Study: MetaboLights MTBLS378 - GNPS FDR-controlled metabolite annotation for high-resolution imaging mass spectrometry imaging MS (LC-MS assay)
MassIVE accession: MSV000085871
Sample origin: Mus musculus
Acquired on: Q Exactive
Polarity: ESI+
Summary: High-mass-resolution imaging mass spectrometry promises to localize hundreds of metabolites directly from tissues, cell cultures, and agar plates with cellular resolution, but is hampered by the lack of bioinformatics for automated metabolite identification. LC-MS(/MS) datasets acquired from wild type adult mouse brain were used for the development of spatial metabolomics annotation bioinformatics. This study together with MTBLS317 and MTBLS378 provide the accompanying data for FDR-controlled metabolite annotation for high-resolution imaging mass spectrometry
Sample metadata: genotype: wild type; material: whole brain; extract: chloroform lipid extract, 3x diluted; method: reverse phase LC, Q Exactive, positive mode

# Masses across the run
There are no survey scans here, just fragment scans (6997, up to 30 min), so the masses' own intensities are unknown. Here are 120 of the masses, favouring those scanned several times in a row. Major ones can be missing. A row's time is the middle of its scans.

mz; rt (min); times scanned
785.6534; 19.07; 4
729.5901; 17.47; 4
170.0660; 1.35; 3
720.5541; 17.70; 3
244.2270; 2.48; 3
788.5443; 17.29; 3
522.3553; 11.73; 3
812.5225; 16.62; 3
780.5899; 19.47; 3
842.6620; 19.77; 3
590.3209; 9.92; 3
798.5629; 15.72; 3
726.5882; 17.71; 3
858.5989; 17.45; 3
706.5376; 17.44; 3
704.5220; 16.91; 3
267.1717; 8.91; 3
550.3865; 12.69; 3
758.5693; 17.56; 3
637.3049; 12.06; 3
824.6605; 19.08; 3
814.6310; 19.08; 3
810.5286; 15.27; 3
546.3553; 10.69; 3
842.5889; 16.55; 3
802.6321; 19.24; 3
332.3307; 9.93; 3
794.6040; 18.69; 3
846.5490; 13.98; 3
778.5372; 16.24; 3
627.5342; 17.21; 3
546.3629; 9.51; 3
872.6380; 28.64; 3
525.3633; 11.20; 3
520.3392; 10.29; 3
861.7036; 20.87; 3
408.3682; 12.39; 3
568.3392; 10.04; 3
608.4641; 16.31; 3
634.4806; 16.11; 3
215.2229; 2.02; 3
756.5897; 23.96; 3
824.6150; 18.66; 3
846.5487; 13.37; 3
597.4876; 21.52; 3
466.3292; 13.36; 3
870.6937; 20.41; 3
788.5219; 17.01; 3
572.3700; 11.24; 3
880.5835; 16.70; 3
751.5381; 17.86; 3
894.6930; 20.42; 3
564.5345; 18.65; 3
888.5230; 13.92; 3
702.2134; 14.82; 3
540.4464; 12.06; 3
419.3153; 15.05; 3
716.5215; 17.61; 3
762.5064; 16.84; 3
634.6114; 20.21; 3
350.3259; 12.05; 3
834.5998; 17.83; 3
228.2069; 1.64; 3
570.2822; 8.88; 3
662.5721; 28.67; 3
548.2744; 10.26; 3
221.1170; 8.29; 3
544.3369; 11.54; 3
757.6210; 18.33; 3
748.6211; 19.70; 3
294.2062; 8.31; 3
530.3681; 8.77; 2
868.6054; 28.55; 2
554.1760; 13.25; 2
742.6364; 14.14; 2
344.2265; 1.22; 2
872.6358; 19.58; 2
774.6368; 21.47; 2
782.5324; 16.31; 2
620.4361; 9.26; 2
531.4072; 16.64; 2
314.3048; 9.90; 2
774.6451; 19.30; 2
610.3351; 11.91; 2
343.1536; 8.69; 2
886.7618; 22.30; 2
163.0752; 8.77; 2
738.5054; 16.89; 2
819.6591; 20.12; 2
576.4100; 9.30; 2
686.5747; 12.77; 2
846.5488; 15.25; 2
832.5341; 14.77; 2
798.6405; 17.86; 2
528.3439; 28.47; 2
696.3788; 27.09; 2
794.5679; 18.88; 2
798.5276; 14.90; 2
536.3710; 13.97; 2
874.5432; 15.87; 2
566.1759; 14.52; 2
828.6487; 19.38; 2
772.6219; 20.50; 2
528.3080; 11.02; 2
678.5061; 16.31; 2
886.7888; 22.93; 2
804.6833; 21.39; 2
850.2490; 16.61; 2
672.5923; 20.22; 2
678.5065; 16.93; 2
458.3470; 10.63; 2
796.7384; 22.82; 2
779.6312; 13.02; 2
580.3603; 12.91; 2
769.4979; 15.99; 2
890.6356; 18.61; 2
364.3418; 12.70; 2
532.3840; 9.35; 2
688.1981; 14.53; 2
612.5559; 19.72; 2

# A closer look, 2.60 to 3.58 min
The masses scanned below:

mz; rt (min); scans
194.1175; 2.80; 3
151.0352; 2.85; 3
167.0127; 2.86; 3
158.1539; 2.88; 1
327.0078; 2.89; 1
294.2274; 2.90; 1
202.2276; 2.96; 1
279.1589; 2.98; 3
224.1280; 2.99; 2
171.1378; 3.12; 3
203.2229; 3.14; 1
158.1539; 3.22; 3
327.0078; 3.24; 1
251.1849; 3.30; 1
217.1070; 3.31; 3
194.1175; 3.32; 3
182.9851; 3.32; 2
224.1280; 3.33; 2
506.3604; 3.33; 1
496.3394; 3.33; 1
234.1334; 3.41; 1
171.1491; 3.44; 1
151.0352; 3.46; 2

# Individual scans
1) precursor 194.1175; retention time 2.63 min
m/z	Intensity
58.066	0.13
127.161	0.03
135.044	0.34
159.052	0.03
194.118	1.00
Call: Ion C11H16NO2+, likely [M+H]+ of C11H15NO2; structure open.
Peak formulas, by exact mass:
- 194.118 C11H16NO2+ (precursor)
- 135.044 C8H7O2+ (C3H9N lost)
- 58.066 C3H8N+

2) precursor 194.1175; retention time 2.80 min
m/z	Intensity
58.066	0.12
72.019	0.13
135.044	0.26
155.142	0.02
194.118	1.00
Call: Ion C11H16NO2+, likely [M+H]+ of C11H15NO2; structure open.
Possible structures for C11H15NO2 [M+H]+ (probability):
- 1,3-Benzodioxolylbutanamine, CCC(N)Cc1ccc2c(c1)OCO2, p=0.28
- 3-[[ethyl(methyl)amino]methyl]benzoic acid, CCN(C)Cc1cccc(C(=O)O)c1, p=0.04
- CNC(C)Cc1cccc(C(=O)O)c1 (in silico), p=0.04
- something else, p=0.64
Peak formulas, by exact mass:
- 194.118 C11H16NO2+ (precursor)
- 135.044 C8H7O2+ (C3H9N lost)
- 58.066 C3H8N+

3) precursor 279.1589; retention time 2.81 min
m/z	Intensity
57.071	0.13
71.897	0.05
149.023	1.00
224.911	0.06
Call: [M+H]+ of C16H22O4; a weak lead is Diisobutyl phthalate, CC(C)COC(=O)c1ccccc1C(=O)OCC(C)C or something close to it. Class: Benzene and substituted derivatives.
Peak formulas, by exact mass:
- 149.023 C8H5O3+
- 57.071 C4H9+

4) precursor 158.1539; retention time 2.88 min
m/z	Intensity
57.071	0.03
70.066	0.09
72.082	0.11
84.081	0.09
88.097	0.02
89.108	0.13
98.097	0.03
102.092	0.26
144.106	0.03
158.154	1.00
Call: Ion C9H20NO+, likely [M+H]+ of C9H19NO; structure open.
Possible structures for C9H19NO [M+H]+ (probability):
- N,N-dibutylformamide, CCCCN(C=O)CCCC, p=0.14
- 3-methyl-N-(2-methylpropyl)butanamide, CC(C)CNC(=O)CC(C)C, p=0.04
- something else, p=0.82
Peak formulas, by exact mass:
- 158.154 C9H20NO+ (precursor)
- 102.092 C5H12NO+ (C4H8 lost)
- 98.097 C6H12N+ (C3H8O lost)
- 84.081 C5H10N+ (C4H10O lost)
- 72.082 C4H10N+ (C5H10O lost)
- 70.066 C4H8N+ (C5H12O lost)
- 57.071 C4H9+

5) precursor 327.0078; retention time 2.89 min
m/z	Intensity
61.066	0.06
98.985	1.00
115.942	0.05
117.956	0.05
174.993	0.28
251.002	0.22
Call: Ion formula probably C9H19Cl3O4P+.
Possible structures for C9H18Cl3O4P [M+H]+ (probability):
- Tris(2-chloropropyl) phosphate, CC(Cl)COP(=O)(OCC(C)Cl)OCC(C)Cl, p=0.19
- Tris(1-chloro-2-propyl)phosphate, CC(CCl)OP(=O)(OC(C)CCl)OC(C)CCl, p=0.17
- bis(1-chloropropan-2-yl) 2-chloropropyl phosphate, CC(Cl)COP(=O)(OC(C)CCl)OC(C)CCl, p=0.06
- 1-chloropropan-2-yl bis(2-chloropropyl) phosphate, CC(Cl)COP(=O)(OCC(C)Cl)OC(C)CCl, p=0.04
- Tris(3-chloropropyl) phosphate, O=P(OCCCCl)(OCCCCl)OCCCCl, p=0.04
- something else, p=0.50
Peak formulas, by exact mass:
- 61.066 C3H9O+

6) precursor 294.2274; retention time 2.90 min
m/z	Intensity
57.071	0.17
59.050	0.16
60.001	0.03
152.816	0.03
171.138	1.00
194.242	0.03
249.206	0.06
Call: Ion formula probably C14H32NO5+. Some main peaks are unassigned, so the spectrum may be mixed.

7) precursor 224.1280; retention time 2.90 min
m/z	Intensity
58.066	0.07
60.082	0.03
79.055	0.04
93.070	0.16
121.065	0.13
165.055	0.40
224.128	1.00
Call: Composition C12H18NO3+; not identified further.
Peak formulas, by exact mass:
- 224.128 C12H18NO3+ (precursor)
- 165.055 C9H9O3+ (C3H9N lost)
- 121.065 C8H9O+
- 93.070 C7H9+
- 79.055 C6H7+
- 60.082 C3H10N+
- 58.066 C3H8N+

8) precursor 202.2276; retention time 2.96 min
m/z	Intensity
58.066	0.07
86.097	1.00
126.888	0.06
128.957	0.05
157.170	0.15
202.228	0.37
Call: Composition C11H28N3+; not identified further. Class: Organonitrogen compounds.
Possible structures for C11H27N3 [M+H]+ (probability):
- 2,6,10-Trimethyl-2,6,10-triazaundecane, CN(C)CCCN(C)CCCN(C)C, p=0.37
- something else, p=0.63
Peak formulas, by exact mass:
- 202.228 C11H28N3+ (precursor)
- 157.170 C9H21N2+ (C2H7N lost)
- 86.097 C5H12N+
- 58.066 C3H8N+

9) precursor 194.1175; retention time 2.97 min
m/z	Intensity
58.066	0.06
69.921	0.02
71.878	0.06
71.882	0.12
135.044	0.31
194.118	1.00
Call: Ion C11H16NO2+, likely [M+H]+ of C11H15NO2; structure open.
Possible structures for C11H15NO2 [M+H]+ (probability):
- 1,3-Benzodioxolylbutanamine, CCC(N)Cc1ccc2c(c1)OCO2, p=0.11
- CNC(C)Cc1cccc(C(=O)O)c1 (in silico), p=0.07
- something else, p=0.82
Peak formulas, by exact mass:
- 194.118 C11H16NO2+ (precursor)
- 135.044 C8H7O2+ (C3H9N lost)
- 58.066 C3H8N+

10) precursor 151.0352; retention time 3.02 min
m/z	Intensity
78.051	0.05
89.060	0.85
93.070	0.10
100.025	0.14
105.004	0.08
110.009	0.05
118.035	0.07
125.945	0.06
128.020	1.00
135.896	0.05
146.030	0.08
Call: Reads as magnesium adduct ion (MgC5H7N2O2+).

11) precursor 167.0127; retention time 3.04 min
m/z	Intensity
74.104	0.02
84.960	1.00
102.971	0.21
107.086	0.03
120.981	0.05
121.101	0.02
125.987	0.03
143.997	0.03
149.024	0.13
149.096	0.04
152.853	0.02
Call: Likely inorganic or metal-containing ion. A better scan would help confirm this.

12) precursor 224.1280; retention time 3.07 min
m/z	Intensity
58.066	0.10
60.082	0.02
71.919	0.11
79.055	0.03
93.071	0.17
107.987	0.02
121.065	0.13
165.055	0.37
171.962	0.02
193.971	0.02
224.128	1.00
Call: Composition C12H18NO3+; not identified further.
Peak formulas, by exact mass:
- 224.128 C12H18NO3+ (precursor)
- 165.055 C9H9O3+ (C3H9N lost)
- 121.065 C8H9O+
- 93.071 C7H9+
- 79.055 C6H7+
- 60.082 C3H10N+
- 58.066 C3H8N+

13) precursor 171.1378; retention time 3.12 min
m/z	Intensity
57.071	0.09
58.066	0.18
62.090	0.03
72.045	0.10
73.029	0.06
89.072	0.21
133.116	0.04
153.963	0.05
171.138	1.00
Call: Ion C10H19O2+, likely [M+H]+ of C10H18O2; structure open.

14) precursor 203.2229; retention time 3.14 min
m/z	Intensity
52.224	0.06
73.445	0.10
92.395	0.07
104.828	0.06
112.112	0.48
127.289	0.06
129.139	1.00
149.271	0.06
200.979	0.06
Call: [M+H]+ of C10H26N4; a weak lead is Spermine, NCCCNCCCCNCCCN or something close to it. Class: Organonitrogen compounds.
Possible structures for C10H26N4 [M+H]+ (probability):
- Spermine, NCCCNCCCCNCCCN, p=0.48
- Thermospermine, NCCCCNCCCNCCCN, p=0.08
- something else, p=0.44
Peak formulas, by exact mass:
- 129.139 C7H17N2+ (C3H10N2 lost)

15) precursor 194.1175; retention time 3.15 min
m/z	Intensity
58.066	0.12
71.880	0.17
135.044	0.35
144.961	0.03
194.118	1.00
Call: Ion C11H16NO2+, likely [M+H]+ of C11H15NO2; structure open.
Possible structures for C11H15NO2 [M+H]+ (probability):
- 1,3-Benzodioxolylbutanamine, CCC(N)Cc1ccc2c(c1)OCO2, p=0.12
- CNC(C)Cc1cccc(C(=O)O)c1 (in silico), p=0.07
- 3-[[ethyl(methyl)amino]methyl]benzoic acid, CCN(C)Cc1cccc(C(=O)O)c1, p=0.03
- something else, p=0.78
Peak formulas, by exact mass:
- 194.118 C11H16NO2+ (precursor)
- 135.044 C8H7O2+ (C3H9N lost)
- 58.066 C3H8N+

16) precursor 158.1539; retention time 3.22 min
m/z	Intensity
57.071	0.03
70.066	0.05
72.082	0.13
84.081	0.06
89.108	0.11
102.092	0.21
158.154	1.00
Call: Ion C9H20NO+, likely [M+H]+ of C9H19NO; structure open.
Peak formulas, by exact mass:
- 158.154 C9H20NO+ (precursor)
- 102.092 C5H12NO+ (C4H8 lost)
- 84.081 C5H10N+ (C4H10O lost)
- 72.082 C4H10N+ (C5H10O lost)
- 70.066 C4H8N+ (C5H12O lost)
- 57.071 C4H9+

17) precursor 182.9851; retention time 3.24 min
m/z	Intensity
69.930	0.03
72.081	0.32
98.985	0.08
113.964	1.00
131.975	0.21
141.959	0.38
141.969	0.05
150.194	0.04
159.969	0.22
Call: Reads as iron adduct ion (FeC5H7N2O2+).

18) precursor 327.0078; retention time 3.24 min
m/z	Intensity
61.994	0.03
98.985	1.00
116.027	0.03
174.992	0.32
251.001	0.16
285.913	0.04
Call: Ion formula probably C9H19Cl3O4P+.
Possible structures for C9H18Cl3O4P [M+H]+ (probability):
- Tris(2-chloropropyl) phosphate, CC(Cl)COP(=O)(OCC(C)Cl)OCC(C)Cl, p=0.19
- Tris(1-chloro-2-propyl)phosphate, CC(CCl)OP(=O)(OC(C)CCl)OC(C)CCl, p=0.17
- bis(1-chloropropan-2-yl) 2-chloropropyl phosphate, CC(Cl)COP(=O)(OC(C)CCl)OC(C)CCl, p=0.06
- 1-chloropropan-2-yl bis(2-chloropropyl) phosphate, CC(Cl)COP(=O)(OCC(C)Cl)OC(C)CCl, p=0.04
- Tris(3-chloropropyl) phosphate, O=P(OCCCCl)(OCCCCl)OCCCCl, p=0.04
- something else, p=0.50

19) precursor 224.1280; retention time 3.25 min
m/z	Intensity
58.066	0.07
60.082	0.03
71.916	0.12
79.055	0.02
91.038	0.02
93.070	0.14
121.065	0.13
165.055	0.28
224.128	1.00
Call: Composition C12H18NO3+; not identified further.
Peak formulas, by exact mass:
- 224.128 C12H18NO3+ (precursor)
- 165.055 C9H9O3+ (C3H9N lost)
- 121.065 C8H9O+
- 93.070 C7H9+
- 79.055 C6H7+
- 60.082 C3H10N+
- 58.066 C3H8N+

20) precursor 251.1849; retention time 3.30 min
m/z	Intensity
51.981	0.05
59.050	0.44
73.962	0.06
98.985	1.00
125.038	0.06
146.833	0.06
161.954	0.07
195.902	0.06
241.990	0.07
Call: Ion formula probably C12H27O5+. A better scan would help confirm this. Some main peaks are unassigned, so the spectrum may be mixed.

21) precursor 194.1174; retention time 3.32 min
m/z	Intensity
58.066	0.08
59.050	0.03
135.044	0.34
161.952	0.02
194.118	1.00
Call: Ion C11H16NO2+, likely [M+H]+ of C11H15NO2; structure open.
Possible structures for C11H15NO2 [M+H]+ (probability):
- 1,3-Benzodioxolylbutanamine, CCC(N)Cc1ccc2c(c1)OCO2, p=0.14
- CNC(C)Cc1cccc(C(=O)O)c1 (in silico), p=0.07
- 3-[[ethyl(methyl)amino]methyl]benzoic acid, CCN(C)Cc1cccc(C(=O)O)c1, p=0.05
- something else, p=0.74
Peak formulas, by exact mass:
- 194.118 C11H16NO2+ (precursor)
- 135.044 C8H7O2+ (C3H9N lost)
- 59.050 C3H7O+
- 58.066 C3H8N+

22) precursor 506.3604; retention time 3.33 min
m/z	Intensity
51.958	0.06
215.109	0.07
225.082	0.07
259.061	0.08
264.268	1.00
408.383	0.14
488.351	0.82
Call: Composition C26H53NO6P+; not identified further.

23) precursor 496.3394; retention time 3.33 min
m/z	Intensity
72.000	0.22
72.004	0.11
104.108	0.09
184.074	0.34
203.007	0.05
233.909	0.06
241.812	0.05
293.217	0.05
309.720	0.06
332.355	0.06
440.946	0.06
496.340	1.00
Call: [M+H]+ of LPC 16:0, C24H50NO7P (rule-based lipid annotation). Branching and the place of the chain on the backbone are not determined.
Peak formulas, by exact mass:
- 496.340 C24H51NO7P+ (precursor)
- 104.108 C5H14NO+

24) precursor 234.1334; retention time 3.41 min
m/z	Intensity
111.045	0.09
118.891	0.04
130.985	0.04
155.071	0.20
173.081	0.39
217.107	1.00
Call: [M+NH4]+ of C10H16O5; probably Lactone G (AA-DEG), O=C1CCCCC(=O)OCCOCCO1 or a near isomer.
Possible structures for C10H16O5 [M+NH4]+ (probability):
- Lactone G (AA-DEG), O=C1CCCCC(=O)OCCOCCO1, p=0.42
- something else, p=0.58
Peak formulas, by exact mass:
- 217.107 C10H17O5+ (NH3 lost)
- 173.081 C8H13O4+ (C2H7NO lost)
- 155.071 C8H11O3+
- 111.045 C6H7O2+

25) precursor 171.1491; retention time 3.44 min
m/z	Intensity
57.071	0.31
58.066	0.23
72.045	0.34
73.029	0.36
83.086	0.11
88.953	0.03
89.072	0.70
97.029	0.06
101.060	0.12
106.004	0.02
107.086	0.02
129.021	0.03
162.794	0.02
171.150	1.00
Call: Ion C9H19N2O+, likely [M+H]+ of C9H18N2O; structure open.
Possible structures for C9H18N2O [M+H]+ (probability):
- 3-Cyclohexyl-1,1-dimethylurea, CN(C)C(=O)NC1CCCCC1, p=0.29
- something else, p=0.71
Peak formulas, by exact mass:
- 171.150 C9H19N2O+ (precursor)
- 89.072 C3H9N2O+ (C6H10 lost)
- 83.086 C6H11+ (C3H8N2O lost)
- 72.045 C3H6NO+ (C6H13N lost)
- 58.066 C3H8N+
- 57.071 C4H9+

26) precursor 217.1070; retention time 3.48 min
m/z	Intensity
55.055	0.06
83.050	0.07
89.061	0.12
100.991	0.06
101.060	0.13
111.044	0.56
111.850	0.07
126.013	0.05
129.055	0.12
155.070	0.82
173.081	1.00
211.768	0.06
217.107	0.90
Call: [M+H]+ of C10H16O5; best candidate, uncertain: Lactone G (AA-DEG), O=C1CCCCC(=O)OCCOCCO1.
Possible structures for C10H16O5 [M+H]+ (probability):
- Lactone G (AA-DEG), O=C1CCCCC(=O)OCCOCCO1, p=0.61
- something else, p=0.39
Peak formulas, by exact mass:
- 217.107 C10H17O5+ (precursor)
- 173.081 C8H13O4+ (C2H4O lost)
- 155.070 C8H11O3+ (C2H6O2 lost)
- 129.055 C6H9O3+ (C4H8O2 lost)
- 111.044 C6H7O2+
- 101.060 C5H9O2+
- 89.061 C4H9O2+
- 83.050 C5H7O+
- 55.055 C4H7+

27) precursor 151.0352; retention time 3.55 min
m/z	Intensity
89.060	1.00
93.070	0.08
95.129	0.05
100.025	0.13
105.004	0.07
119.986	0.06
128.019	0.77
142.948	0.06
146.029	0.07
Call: No formula scored well. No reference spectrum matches.

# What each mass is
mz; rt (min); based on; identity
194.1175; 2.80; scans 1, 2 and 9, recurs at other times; probably C11H15NO2 [M+H]+ (perhaps background, or a peak's tail)
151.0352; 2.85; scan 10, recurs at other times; probably a magnesium adduct ion (perhaps background, or a peak's tail)
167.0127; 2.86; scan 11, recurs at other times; probably an inorganic or metal-containing ion (perhaps background, or a peak's tail)
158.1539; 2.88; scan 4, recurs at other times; probably C9H19NO [M+H]+ (perhaps background, or a peak's tail)
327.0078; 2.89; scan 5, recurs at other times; tentatively C9H19Cl3O4P+ (perhaps background, or a peak's tail)
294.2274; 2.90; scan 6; tentatively C14H32NO5+ (the spectrum may be mixed)
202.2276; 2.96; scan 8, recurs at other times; C11H28N3+ (perhaps background, or a peak's tail)
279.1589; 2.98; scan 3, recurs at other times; tentatively Diisobutyl phthalate or an isomer, C16H22O4 [M+H]+, usually a lab contaminant (perhaps background, or a peak's tail)
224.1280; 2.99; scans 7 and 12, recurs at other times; C12H18NO3+ (perhaps background, or a peak's tail)
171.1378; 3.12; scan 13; probably C10H18O2 [M+H]+
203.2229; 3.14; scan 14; tentatively Spermine or an isomer, C10H26N4 [M+H]+
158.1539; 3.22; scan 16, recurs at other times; probably C9H19NO [M+H]+ (perhaps background, or a peak's tail)
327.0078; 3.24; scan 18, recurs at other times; tentatively C9H19Cl3O4P+ (perhaps background, or a peak's tail)
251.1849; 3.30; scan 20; tentatively C12H27O5+ (the spectrum may be mixed)
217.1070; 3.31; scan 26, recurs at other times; tentatively Lactone G (AA-DEG), C10H16O5 [M+H]+, usually a lab contaminant (perhaps background, or a peak's tail)
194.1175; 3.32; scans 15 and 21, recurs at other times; probably C11H15NO2 [M+H]+ (perhaps background, or a peak's tail)
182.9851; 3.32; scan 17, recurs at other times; probably an iron adduct ion (perhaps background, or a peak's tail)
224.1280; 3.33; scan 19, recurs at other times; C12H18NO3+ (perhaps background, or a peak's tail)
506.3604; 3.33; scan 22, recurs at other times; probably C26H53NO6P+ (perhaps background, or a peak's tail)
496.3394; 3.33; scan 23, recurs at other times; LPC 16:0, C24H50NO7P [M+H]+ (perhaps background, or a peak's tail)
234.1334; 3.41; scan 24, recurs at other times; likely Lactone G (AA-DEG) or an isomer, C10H16O5 [M+NH4]+, usually a lab contaminant (perhaps background, or a peak's tail)
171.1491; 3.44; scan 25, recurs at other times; probably C9H18N2O [M+H]+ (perhaps background, or a peak's tail)
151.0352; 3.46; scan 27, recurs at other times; unknown (perhaps background, or a peak's tail)